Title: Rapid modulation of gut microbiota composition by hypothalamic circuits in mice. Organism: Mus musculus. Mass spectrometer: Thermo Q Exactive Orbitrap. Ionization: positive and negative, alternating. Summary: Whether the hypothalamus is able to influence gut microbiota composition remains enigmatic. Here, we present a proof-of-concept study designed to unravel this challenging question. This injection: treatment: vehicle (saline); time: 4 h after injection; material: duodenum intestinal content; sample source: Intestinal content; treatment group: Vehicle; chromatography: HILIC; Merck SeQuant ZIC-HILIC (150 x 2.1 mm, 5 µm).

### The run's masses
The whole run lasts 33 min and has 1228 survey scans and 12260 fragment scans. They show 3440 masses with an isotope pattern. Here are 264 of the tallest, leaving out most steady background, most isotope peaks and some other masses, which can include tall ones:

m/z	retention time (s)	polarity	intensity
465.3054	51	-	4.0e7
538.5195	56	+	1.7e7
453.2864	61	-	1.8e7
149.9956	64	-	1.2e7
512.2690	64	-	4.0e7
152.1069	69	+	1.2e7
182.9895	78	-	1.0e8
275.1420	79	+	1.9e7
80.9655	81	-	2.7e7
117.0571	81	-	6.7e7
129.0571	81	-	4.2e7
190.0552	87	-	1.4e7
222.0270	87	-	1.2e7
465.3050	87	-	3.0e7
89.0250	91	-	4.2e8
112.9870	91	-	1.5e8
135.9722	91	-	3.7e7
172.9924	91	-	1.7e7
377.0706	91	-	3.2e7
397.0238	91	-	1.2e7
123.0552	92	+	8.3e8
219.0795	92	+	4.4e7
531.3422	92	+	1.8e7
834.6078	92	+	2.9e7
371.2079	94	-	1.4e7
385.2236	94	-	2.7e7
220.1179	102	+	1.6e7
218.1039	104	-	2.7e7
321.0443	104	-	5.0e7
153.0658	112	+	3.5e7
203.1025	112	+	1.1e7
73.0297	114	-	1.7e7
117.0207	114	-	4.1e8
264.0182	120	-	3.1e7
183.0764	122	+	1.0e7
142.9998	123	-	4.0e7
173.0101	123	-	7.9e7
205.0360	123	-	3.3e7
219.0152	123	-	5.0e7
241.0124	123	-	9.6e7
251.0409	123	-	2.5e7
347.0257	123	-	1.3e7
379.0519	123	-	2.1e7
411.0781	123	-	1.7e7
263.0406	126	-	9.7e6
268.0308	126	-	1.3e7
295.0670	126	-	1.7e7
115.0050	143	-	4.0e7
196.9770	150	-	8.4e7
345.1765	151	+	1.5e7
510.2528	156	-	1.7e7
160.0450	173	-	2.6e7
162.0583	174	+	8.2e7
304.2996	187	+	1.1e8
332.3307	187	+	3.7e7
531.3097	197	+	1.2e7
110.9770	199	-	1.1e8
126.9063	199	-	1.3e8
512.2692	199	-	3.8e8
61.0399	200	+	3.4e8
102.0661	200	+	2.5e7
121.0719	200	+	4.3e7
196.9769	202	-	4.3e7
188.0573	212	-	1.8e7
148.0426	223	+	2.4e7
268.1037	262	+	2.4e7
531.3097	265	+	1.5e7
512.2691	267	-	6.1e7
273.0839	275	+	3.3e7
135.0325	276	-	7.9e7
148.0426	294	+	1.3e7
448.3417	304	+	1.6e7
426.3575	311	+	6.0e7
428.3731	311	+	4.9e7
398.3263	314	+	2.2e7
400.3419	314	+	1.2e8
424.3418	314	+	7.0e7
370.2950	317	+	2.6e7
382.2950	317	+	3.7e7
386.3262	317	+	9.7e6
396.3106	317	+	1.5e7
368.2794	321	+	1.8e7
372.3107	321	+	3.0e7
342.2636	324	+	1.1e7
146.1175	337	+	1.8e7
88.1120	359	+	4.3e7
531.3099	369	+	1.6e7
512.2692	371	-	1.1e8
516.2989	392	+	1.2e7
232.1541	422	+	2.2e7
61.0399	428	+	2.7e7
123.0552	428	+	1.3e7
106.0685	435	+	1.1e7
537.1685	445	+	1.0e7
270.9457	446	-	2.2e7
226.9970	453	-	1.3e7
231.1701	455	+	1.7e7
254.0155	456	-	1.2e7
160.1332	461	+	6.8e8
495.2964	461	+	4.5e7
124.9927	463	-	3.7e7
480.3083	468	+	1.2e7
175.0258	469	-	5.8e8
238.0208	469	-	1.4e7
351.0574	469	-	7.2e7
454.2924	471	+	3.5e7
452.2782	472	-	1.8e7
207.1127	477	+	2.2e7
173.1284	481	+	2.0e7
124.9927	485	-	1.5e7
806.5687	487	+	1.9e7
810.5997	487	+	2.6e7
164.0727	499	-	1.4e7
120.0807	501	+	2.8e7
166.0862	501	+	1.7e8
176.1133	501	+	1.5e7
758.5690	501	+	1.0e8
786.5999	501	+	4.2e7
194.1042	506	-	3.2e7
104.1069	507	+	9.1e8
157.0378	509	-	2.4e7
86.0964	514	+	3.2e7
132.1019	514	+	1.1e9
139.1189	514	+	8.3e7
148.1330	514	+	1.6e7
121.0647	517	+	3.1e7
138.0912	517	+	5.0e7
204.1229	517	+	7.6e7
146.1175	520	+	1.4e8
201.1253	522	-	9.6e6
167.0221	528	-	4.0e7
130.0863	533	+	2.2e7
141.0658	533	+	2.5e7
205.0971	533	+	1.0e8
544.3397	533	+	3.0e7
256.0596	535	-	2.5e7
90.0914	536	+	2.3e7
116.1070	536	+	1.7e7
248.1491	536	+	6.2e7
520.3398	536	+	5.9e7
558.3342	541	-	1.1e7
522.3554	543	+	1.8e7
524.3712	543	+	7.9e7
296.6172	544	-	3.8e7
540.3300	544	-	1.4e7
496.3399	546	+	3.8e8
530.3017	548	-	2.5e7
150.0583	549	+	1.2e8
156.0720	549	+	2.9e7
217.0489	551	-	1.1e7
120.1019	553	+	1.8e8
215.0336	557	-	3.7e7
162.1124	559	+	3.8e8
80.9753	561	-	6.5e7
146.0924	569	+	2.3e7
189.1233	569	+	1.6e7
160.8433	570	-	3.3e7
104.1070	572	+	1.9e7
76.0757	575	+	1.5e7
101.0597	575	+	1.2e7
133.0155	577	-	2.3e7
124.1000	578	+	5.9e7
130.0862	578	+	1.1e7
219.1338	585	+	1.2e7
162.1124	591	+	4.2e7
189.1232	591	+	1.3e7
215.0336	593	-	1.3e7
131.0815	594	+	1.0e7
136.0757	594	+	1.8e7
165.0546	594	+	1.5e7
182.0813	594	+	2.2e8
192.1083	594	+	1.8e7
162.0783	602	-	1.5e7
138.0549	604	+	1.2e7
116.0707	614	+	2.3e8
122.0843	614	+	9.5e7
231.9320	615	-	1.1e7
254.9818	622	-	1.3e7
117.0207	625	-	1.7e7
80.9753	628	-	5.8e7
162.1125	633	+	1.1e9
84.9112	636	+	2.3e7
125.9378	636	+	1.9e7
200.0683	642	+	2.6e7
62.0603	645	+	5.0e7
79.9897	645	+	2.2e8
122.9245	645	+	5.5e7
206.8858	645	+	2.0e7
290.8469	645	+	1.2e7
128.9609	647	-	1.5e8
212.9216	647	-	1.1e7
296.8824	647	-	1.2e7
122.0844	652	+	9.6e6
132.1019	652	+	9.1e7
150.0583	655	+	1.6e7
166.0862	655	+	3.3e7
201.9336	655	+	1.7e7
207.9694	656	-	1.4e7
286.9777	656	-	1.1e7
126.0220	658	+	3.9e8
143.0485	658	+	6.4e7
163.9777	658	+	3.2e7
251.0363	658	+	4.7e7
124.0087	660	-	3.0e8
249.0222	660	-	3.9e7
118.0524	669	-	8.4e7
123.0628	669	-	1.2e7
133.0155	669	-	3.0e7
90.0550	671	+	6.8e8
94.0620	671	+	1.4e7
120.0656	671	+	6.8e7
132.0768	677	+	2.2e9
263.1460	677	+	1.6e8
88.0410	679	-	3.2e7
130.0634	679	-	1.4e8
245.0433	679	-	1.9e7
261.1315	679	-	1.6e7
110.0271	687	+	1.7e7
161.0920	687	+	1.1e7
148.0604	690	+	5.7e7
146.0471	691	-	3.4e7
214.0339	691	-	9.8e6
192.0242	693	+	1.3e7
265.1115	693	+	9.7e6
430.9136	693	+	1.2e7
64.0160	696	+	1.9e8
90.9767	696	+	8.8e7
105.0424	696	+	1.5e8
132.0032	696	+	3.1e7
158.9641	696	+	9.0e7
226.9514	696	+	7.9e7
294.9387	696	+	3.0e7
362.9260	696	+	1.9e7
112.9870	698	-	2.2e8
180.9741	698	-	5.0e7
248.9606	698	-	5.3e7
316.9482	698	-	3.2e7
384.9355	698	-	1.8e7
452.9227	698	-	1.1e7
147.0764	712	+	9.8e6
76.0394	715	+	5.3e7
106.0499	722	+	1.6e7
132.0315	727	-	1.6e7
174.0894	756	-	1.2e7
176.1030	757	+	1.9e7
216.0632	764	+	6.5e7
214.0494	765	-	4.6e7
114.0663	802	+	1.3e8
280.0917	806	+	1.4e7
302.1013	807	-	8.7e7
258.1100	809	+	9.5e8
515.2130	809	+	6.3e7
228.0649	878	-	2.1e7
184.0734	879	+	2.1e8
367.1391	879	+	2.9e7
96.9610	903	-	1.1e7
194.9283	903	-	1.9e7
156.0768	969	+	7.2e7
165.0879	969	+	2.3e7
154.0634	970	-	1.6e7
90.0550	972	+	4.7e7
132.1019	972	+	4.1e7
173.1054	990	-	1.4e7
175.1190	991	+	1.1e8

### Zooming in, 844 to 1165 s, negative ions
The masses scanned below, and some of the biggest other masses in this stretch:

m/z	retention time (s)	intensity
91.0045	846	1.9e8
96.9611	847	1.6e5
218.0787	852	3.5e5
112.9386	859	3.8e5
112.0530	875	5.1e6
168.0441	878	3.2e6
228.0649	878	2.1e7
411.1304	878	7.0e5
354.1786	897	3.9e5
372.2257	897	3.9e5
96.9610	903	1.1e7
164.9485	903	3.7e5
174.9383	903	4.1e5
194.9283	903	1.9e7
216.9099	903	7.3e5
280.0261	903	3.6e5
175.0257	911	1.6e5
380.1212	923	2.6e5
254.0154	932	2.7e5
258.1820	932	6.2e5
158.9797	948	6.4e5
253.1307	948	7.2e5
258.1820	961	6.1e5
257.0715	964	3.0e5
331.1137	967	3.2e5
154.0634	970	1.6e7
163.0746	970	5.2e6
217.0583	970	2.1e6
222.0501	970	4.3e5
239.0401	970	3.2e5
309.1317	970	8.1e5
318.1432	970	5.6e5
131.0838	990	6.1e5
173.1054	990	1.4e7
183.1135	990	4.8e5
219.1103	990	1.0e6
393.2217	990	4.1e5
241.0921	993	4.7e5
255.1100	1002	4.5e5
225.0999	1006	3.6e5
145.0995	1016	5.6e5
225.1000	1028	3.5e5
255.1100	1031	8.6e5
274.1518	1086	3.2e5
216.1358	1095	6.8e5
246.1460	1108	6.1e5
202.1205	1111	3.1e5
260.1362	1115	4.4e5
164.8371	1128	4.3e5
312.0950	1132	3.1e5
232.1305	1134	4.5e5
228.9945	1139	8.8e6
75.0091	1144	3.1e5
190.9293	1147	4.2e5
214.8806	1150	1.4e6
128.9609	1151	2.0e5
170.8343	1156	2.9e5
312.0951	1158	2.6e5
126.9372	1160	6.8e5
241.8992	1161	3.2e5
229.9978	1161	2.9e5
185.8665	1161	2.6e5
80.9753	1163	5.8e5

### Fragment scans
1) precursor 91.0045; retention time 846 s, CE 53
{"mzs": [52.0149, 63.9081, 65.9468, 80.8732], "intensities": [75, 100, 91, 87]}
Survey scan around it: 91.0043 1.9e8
Likely inorganic or metal-containing ion.

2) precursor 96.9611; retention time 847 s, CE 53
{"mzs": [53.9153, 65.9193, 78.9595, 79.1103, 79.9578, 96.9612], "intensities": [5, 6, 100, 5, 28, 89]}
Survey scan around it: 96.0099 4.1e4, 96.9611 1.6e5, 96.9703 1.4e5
Likely inorganic or metal-containing ion.

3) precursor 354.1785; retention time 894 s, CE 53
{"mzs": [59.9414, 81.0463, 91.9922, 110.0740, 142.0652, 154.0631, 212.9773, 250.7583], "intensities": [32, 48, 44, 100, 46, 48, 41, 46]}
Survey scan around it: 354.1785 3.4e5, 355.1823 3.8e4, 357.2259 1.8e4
Best ion formula, uncertain: C15H24N5O5-.

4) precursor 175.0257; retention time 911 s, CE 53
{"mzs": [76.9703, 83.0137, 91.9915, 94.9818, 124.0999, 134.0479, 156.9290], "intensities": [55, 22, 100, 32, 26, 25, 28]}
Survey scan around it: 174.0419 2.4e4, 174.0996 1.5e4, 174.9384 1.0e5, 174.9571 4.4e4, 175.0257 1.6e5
Low-mass fragments fit 83.0137 C4H3O2-. Formula: undetermined. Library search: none.

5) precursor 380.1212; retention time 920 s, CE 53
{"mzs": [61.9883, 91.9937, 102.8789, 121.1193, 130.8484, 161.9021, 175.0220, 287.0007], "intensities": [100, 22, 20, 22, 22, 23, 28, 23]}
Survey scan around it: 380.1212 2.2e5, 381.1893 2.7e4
Formula candidates: C15H26NO6S2- 0.16. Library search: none.

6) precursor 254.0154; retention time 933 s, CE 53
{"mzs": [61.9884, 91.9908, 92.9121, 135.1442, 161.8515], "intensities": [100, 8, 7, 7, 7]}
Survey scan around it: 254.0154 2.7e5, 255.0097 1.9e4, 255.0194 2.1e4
Formula candidates: C7H12NO5S2- 0.10. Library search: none.

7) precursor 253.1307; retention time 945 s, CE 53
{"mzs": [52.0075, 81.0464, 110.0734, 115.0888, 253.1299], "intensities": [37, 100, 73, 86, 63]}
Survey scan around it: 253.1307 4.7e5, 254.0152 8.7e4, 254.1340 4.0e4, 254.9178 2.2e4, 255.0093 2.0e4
Ion C11H17N4O3-, likely [M-H]- of C11H18N4O3; structure open.
Structure candidates for C11H18N4O3 [M-H]-, most likely first: valylhistidine, CC(C)C(N)C(=O)NC(Cc1cnc[nH]1)C(=O)O 0.48 | none of these 0.52

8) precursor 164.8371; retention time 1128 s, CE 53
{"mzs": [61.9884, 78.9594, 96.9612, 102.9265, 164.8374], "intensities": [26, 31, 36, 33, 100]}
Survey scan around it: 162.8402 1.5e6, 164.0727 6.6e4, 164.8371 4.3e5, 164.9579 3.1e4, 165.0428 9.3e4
Likely inorganic or metal-containing ion.

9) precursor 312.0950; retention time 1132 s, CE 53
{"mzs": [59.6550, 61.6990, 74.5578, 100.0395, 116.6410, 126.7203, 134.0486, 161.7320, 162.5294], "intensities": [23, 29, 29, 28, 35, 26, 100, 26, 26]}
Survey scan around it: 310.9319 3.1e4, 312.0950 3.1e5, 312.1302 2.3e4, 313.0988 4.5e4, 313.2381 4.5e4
Best ion formula, uncertain: C11H14N5O6-. This scan alone may not settle the call. Some main peaks are unassigned, so the spectrum may be mixed.

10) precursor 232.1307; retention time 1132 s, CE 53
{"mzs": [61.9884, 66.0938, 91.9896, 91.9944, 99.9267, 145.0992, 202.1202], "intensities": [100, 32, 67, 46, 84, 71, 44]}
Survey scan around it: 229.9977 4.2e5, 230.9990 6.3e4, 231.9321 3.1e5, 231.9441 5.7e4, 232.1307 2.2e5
Mass differences fit CH2O to 202.1202. Best ion formula, uncertain: C9H18N3O4-. This scan alone may not settle the call. The spectrum may be mixed.

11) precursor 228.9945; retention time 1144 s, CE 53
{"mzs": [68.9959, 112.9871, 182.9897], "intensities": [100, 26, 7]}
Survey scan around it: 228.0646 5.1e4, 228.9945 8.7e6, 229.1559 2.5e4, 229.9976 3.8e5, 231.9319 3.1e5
Best ion formula, uncertain: C4H3F6O4-.

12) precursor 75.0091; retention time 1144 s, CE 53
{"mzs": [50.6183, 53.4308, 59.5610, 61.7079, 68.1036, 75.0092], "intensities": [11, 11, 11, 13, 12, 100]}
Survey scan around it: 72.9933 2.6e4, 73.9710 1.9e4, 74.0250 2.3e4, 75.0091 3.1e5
Best ion formula, uncertain: C2H3O3-. This scan alone may not settle the call.

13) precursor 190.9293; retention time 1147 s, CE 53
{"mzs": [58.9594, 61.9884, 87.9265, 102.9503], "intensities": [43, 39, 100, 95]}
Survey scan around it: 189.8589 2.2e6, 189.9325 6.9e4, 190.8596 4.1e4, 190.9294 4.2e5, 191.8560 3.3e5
Likely inorganic or metal-containing ion.

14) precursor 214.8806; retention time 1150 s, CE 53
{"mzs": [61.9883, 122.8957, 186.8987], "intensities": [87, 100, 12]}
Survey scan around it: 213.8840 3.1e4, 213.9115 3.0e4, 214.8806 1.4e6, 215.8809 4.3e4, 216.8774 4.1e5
Likely inorganic or metal-containing ion.

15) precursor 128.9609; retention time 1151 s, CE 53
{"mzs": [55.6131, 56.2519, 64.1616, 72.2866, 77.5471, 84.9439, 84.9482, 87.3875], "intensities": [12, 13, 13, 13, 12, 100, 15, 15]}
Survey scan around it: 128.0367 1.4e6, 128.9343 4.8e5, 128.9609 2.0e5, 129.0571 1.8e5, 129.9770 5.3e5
Likely inorganic or metal-containing ion. This scan alone may not settle the call. The spectrum may be mixed.

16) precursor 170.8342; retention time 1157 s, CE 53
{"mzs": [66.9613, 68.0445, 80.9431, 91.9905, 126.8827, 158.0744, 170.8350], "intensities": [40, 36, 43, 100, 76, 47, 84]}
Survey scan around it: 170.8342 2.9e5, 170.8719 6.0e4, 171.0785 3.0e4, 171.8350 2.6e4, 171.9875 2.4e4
Likely inorganic or metal-containing ion. This scan alone may not settle the call.

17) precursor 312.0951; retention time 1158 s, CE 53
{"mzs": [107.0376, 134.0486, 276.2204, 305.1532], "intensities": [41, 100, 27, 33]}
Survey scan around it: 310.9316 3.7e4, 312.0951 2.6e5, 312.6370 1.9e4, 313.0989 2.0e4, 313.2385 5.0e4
Best ion formula, uncertain: C11H14N5O6-.

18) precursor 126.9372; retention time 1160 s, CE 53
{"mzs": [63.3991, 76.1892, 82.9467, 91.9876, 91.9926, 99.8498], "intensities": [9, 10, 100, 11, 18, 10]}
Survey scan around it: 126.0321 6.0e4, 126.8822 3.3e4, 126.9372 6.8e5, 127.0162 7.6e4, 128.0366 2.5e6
Likely inorganic or metal-containing ion. This scan alone may not settle the call.

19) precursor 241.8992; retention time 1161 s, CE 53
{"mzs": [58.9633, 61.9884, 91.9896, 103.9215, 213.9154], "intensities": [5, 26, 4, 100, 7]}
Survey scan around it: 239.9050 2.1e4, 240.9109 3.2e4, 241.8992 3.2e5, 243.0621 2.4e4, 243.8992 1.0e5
Likely inorganic or metal-containing ion.

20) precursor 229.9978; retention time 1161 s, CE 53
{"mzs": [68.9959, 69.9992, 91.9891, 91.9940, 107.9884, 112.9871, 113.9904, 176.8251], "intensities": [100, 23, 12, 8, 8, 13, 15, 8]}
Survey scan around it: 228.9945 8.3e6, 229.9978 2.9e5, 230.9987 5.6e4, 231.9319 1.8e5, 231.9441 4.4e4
Best ion formula, uncertain: C4H3F6O4-. The selected precursor is its M+1 isotope peak.

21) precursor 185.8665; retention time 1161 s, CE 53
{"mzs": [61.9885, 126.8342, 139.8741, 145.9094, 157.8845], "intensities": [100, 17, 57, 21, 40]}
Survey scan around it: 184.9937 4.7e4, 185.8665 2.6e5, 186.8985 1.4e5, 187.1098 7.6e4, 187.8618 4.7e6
Likely inorganic or metal-containing ion.

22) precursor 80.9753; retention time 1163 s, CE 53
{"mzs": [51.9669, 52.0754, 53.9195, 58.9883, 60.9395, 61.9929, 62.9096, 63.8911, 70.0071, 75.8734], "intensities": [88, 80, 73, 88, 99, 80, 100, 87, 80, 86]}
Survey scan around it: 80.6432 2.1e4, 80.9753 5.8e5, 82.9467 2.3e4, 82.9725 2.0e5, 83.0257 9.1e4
Likely inorganic or metal-containing ion.

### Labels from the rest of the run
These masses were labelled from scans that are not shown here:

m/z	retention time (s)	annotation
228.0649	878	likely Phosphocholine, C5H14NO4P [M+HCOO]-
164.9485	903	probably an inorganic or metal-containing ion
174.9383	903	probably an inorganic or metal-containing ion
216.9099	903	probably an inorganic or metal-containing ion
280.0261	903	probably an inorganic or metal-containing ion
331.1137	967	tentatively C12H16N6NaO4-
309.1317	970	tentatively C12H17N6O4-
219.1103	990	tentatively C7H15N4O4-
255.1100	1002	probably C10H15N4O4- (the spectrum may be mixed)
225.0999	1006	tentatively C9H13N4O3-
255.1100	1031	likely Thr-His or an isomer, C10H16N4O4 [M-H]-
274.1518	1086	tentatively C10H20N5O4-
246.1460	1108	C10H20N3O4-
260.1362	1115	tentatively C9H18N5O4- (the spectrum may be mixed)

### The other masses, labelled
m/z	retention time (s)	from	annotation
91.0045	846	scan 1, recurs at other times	probably an inorganic or metal-containing ion (perhaps background, or a peak's tail)
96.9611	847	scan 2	probably an inorganic or metal-containing ion
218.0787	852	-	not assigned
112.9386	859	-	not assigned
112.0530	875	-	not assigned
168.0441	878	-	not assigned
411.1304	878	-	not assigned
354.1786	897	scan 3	tentatively C15H24N5O5-
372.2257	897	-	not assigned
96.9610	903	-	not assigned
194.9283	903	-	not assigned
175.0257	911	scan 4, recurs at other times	not assigned (perhaps background, or a peak's tail)
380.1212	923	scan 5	not assigned
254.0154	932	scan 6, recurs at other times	not assigned (perhaps background, or a peak's tail)
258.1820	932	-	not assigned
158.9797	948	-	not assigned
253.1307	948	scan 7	probably C11H18N4O3 [M-H]-
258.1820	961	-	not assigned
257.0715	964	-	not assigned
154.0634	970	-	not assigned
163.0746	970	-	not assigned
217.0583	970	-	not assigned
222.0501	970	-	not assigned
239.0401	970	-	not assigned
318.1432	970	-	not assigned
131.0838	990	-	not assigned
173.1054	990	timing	probably [M-H]- of the molecule that gives 219.1103 (tentatively C6H14N4O2)
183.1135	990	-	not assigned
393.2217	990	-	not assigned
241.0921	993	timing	probably [M-H+HCOONa]- of the molecule that gives 219.1103 (tentatively C6H14N4O2)
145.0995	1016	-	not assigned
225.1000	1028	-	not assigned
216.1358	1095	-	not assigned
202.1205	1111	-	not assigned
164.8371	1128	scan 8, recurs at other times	probably an inorganic or metal-containing ion (perhaps background, or a peak's tail)
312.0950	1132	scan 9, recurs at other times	tentatively C11H14N5O6- (the spectrum may be mixed) (perhaps background, or a peak's tail)
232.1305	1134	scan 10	tentatively C9H18N3O4- (the spectrum may be mixed)
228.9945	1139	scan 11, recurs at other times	tentatively C4H3F6O4- (perhaps background, or a peak's tail)
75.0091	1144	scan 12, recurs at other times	tentatively C2H3O3- (perhaps background, or a peak's tail)
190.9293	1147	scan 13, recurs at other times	probably an inorganic or metal-containing ion (perhaps background, or a peak's tail)
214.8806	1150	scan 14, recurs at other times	probably an inorganic or metal-containing ion (perhaps background, or a peak's tail)
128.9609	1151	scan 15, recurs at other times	probably an inorganic or metal-containing ion (perhaps background, or a peak's tail)
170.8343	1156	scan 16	probably an inorganic or metal-containing ion
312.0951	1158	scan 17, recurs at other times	tentatively C11H14N5O6- (perhaps background, or a peak's tail)
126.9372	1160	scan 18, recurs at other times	probably an inorganic or metal-containing ion (perhaps background, or a peak's tail)
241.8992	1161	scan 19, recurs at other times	probably an inorganic or metal-containing ion (perhaps background, or a peak's tail)
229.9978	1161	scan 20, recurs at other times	perhaps an isotope peak of C4H3F6O4- (perhaps background, or a peak's tail)
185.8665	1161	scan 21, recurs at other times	probably an inorganic or metal-containing ion (perhaps background, or a peak's tail)
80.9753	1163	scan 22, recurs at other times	probably an inorganic or metal-containing ion (perhaps background, or a peak's tail)

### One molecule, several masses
- At 990 s, 3 masses probably come from one molecule, C6H14N4O2: 219.1103 [M+HCOO]-, 173.1054 [M-H]- and 241.0921 [M-H+HCOONa]-.